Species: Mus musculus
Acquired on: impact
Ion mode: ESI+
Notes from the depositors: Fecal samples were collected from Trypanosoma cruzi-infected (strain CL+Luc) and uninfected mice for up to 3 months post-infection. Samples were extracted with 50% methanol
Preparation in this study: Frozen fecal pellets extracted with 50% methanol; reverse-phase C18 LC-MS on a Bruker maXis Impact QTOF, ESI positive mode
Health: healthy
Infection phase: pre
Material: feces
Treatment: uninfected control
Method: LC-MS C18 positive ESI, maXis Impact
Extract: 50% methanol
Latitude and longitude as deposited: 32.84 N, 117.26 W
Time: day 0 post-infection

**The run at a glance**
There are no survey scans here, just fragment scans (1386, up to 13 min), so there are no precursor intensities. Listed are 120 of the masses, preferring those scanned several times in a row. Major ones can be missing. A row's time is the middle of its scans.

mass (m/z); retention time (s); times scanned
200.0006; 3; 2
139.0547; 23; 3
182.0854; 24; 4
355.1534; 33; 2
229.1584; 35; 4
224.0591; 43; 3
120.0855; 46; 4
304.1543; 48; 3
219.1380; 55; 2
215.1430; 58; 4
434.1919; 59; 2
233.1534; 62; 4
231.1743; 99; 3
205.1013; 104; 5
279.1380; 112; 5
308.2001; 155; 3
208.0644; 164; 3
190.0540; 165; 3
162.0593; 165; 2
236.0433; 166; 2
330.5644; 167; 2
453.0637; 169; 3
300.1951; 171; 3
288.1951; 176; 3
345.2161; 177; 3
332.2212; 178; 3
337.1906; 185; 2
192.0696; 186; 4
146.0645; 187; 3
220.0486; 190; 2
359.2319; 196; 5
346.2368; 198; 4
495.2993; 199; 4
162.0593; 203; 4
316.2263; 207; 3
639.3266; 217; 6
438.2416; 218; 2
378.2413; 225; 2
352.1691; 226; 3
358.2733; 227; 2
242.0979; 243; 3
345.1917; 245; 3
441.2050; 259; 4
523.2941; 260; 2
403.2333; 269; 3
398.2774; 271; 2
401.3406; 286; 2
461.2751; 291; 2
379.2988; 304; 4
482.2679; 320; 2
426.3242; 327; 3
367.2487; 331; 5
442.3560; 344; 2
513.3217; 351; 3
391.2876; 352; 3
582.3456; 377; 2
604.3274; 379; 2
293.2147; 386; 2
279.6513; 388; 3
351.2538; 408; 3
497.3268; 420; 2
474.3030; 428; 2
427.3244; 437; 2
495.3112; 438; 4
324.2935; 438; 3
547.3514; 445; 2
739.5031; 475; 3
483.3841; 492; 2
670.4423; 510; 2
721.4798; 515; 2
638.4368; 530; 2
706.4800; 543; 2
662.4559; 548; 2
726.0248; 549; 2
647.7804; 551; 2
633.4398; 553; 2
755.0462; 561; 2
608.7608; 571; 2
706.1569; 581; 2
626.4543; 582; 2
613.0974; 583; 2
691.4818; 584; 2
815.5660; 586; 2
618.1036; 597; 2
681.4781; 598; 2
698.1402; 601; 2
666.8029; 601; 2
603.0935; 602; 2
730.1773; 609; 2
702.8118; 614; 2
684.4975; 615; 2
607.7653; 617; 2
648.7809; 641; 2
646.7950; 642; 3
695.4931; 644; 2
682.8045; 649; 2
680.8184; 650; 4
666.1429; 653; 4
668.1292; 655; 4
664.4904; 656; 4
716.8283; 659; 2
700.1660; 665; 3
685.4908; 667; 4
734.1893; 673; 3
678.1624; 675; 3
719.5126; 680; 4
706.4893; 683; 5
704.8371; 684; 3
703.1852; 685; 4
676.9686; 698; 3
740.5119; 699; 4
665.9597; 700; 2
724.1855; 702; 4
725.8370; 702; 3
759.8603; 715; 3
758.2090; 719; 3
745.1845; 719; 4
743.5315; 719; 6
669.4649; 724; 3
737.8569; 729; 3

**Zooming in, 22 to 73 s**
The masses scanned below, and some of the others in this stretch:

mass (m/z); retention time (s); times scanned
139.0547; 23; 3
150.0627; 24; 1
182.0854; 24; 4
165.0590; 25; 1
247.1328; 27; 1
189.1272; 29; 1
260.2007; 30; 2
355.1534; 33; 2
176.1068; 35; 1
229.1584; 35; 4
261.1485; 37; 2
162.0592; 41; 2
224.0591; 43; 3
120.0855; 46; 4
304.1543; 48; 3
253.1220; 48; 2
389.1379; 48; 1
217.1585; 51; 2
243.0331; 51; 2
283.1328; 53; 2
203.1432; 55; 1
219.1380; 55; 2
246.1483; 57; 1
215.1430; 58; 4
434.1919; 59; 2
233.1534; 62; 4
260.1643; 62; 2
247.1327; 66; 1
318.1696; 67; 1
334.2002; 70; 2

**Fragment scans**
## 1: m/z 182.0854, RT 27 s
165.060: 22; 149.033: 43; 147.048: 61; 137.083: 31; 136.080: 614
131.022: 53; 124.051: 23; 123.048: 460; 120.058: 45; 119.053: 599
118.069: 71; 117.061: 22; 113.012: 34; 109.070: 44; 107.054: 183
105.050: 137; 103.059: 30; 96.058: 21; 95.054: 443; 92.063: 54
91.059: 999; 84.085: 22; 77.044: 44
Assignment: Ranked ion formulas (unconfirmed): C6H16NO3S+, score 0.81. Top candidate: [M+H]+ of C6H15NO3S. Assuming C6H16NO3S+: assigned ions: 147.048 C6H11O2S+, 136.080 C5H14NOS+, 123.048 C4H11O2S+, 119.053 C5H11OS+, 118.069 C5H12NS+, 107.054 C4H11OS+, 91.059 C4H11S+. Mass differences fit CH2O2 to 136.080, C2H5NO2 to 107.054.

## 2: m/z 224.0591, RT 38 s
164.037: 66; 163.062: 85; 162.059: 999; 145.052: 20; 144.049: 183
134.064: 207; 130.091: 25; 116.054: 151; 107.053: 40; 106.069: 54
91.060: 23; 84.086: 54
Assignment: Tentative composition C10H10NO5+. A better scan would help confirm this. Some main peaks are unassigned, so the spectrum may be mixed.

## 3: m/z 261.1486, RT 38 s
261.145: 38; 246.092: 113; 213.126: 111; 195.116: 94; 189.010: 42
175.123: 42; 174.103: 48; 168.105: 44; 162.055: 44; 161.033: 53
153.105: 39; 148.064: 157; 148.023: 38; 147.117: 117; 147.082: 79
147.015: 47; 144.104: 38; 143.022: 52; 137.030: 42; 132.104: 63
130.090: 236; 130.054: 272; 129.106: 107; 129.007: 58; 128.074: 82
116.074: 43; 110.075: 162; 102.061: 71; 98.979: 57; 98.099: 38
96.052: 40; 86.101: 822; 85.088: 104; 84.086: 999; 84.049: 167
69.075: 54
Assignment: Tentative composition C11H21N2O5+. A better scan would help confirm this. Some main peaks are unassigned, so the spectrum may be mixed.

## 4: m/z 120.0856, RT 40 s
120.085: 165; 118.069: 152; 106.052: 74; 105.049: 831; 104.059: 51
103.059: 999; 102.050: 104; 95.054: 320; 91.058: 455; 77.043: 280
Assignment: Tentative composition C5H14NS+. The call may need more than this one scan.
Assigned peaks:
  77.043 C3H9S+ (loss of C2H5N)
  91.058 C4H11S+ (loss of CH3N)
  103.059 C5H11S+ (loss of NH3)
  120.085 precursor

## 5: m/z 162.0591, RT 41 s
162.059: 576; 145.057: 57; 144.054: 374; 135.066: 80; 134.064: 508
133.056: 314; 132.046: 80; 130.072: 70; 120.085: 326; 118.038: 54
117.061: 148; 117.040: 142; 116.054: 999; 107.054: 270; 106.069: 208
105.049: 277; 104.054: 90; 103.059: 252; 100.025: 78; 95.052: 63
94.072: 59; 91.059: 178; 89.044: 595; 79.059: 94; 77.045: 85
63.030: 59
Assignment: Tentative composition C6H12NO2S+. A better scan would help confirm this.
Assigned peaks:
  89.044 C4H9S+ (loss of C2H3NO2)
  91.059 C4H11S+ (loss of C2HNO2)
  103.059 C5H11S+ (loss of CHNO2)
  104.054 C4H10NS+ (loss of C2H2O2)
  106.069 C4H12NS+ (loss of C2O2)
  107.054 C4H11OS+ (loss of C2HNO)
  116.054 C5H10NS+ (loss of CH2O2)
  134.064 C5H12NOS+ (loss of CO)
  162.059 precursor

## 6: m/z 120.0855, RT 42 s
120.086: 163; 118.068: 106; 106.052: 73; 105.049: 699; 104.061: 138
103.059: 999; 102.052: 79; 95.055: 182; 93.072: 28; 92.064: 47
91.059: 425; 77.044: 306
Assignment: Tentative composition C5H14NS+. The call may need more than this one scan.

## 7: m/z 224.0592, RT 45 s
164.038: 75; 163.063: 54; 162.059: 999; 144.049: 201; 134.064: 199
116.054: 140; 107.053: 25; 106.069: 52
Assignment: Tentative composition C7H14NO5S+. Another ion of the same compound would help confirm this.
Assigned peaks:
  106.069 C4H12NS+
  116.054 C5H10NS+
  134.064 C5H12NOS+ (loss of C2H2O4)
  144.049 C6H10NOS+ (loss of CH4O4)
  162.059 C6H12NO2S+ (loss of CH2O3)
  164.038 C5H10NO3S+ (loss of C2H4O2)

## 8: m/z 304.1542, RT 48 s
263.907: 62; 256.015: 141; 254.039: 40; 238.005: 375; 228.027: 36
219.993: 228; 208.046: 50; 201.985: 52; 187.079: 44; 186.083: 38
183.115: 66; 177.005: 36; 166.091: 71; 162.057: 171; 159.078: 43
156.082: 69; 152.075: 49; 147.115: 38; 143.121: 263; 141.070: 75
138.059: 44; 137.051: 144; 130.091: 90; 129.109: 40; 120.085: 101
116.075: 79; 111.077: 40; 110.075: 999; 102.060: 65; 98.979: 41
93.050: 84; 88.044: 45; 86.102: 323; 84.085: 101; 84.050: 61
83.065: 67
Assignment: Unassigned.

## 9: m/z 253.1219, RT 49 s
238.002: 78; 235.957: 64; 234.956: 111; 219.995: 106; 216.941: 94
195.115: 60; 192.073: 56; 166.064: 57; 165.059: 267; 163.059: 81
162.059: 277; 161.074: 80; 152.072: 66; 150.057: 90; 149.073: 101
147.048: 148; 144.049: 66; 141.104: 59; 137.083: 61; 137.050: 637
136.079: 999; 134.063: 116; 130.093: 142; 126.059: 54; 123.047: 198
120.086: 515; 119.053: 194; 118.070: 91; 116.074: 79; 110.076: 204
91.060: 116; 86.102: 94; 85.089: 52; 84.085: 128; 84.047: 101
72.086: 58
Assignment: Mass differences fit C3H9NO2 to 162.059.

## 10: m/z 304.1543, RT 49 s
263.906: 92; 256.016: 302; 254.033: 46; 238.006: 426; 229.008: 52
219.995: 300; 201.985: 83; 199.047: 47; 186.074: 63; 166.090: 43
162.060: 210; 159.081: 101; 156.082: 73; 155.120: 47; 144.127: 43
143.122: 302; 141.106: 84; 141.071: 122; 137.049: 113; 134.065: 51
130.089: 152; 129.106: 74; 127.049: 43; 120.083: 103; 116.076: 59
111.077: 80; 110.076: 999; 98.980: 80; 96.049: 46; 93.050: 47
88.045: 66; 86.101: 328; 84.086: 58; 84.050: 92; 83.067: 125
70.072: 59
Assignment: Tentative composition C12H22N3O6+. The call may need more than this one scan. Some main peaks are unassigned, so the spectrum may be mixed.

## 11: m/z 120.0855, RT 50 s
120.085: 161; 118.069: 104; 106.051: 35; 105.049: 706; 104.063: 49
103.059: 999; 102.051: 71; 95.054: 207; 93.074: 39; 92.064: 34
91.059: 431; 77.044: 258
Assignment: Tentative composition C5H14NS+. The call may need more than this one scan.
Assigned peaks:
  91.059 C4H11S+ (loss of CH3N)
  103.059 C5H11S+ (loss of NH3)
  120.085 precursor

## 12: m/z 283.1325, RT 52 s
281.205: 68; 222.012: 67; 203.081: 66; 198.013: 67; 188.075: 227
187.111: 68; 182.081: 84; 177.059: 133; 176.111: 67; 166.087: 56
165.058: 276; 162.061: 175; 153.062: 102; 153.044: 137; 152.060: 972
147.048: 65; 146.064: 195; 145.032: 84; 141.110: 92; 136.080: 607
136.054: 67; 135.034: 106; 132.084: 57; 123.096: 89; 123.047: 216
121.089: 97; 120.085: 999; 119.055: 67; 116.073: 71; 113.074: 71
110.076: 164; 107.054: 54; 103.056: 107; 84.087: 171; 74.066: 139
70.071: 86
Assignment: Tentative composition C13H19N2O5+.

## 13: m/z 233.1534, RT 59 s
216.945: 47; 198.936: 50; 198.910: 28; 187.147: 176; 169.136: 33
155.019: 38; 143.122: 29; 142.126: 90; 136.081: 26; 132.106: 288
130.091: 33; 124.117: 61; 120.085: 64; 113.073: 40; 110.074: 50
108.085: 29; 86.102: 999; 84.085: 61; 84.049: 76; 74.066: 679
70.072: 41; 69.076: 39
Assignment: Tentative composition C10H21N2O4+. A better scan would help confirm this. Some main peaks are unassigned, so the spectrum may be mixed.

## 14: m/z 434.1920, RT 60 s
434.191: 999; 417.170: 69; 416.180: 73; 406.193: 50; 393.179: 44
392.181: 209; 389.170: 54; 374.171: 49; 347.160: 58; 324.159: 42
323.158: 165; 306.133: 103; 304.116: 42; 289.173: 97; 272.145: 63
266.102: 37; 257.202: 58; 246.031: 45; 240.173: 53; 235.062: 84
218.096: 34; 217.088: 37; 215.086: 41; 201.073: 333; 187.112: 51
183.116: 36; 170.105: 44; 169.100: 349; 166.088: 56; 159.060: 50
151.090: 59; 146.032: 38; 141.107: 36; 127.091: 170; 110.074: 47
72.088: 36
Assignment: Likely formula C17H31N5O4S2 ([M+H]+, ion C17H32N5O4S2+).
Assigned peaks:
  151.090 C5H15N2OS+
  159.060 C6H11N2OS+
  166.088 C9H12NO2+
  187.112 C13H15O+
  217.088 C13H13O3+
  240.173 C12H22N3O2+
  246.031 C6H8N5O4S+
  272.145 C12H22N3O2S+
  304.116 C12H22N3O2S2+
  306.133 C12H24N3O2S2+
  323.158 C12H27N4O2S2+
  347.160 C14H27N4O2S2+ (loss of C3H5NO2)
  374.171 C15H28N5O2S2+ (loss of C2H4O2)
  389.170 C16H29N4O3S2+ (loss of CH3NO)
  392.181 C15H30N5O3S2+ (loss of C2H2O)
  406.193 C16H32N5O3S2+ (loss of CO)
  416.180 C17H30N5O3S2+ (loss of H2O)
  434.191 precursor

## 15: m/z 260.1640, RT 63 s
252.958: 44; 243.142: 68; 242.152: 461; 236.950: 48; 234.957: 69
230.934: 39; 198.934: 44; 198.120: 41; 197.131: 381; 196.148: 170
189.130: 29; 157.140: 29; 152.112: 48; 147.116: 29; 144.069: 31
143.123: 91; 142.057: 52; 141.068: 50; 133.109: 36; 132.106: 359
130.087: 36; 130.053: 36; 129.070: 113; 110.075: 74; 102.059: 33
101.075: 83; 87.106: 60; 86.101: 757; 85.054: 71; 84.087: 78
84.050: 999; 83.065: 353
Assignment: Ion formula C11H22N3O4+; adduct and structure open. A better scan would help confirm this. Some main peaks are unassigned, so the spectrum may be mixed.

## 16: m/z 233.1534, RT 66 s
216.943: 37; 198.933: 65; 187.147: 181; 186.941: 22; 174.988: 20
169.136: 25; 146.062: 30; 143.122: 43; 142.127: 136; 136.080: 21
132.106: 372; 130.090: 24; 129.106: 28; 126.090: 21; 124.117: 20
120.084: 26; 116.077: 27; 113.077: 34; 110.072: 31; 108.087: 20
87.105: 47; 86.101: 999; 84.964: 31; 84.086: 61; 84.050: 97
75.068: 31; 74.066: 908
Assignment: Likely formula C10H20N2O4 ([M+H]+, ion C10H21N2O4+). Some main peaks are unassigned, so the spectrum may be mixed.

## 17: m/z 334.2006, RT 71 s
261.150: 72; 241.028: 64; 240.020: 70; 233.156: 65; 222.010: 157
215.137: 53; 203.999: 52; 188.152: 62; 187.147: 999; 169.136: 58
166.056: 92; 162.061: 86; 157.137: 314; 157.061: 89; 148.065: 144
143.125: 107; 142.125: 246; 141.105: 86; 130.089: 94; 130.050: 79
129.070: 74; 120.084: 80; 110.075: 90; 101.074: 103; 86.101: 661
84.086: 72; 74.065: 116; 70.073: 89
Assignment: Likely formula C14H27N3O6 ([M+H]+, ion C14H28N3O6+). Some main peaks are unassigned, so the spectrum may be mixed.

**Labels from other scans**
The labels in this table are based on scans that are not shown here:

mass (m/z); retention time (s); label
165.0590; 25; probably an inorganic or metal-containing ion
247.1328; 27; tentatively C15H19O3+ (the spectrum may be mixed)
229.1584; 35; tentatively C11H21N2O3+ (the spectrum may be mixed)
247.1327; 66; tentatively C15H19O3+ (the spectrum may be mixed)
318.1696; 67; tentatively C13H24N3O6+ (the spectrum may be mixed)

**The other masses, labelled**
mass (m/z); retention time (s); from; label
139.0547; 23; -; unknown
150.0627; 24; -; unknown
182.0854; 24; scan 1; unknown
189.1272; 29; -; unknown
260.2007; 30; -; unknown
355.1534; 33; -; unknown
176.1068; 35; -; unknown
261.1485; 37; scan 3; tentatively C11H21N2O5+ (the spectrum may be mixed)
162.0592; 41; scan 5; tentatively C6H12NO2S+
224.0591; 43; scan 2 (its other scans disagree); tentatively C10H10NO5+ (the spectrum may be mixed)
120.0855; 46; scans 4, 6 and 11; tentatively C5H14NS+
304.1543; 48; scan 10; tentatively C12H22N3O6+ (the spectrum may be mixed)
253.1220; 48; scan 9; unknown
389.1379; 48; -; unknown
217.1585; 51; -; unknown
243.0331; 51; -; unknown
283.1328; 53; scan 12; tentatively C13H19N2O5+
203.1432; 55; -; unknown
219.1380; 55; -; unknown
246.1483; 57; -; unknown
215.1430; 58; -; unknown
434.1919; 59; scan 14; probably C17H31N5O4S2 [M+H]+
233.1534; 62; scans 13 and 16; probably C10H20N2O4 [M+H]+ (the spectrum may be mixed)
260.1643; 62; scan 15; probably C11H22N3O4+ (the spectrum may be mixed)
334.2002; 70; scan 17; probably C14H27N3O6 [M+H]+ (the spectrum may be mixed)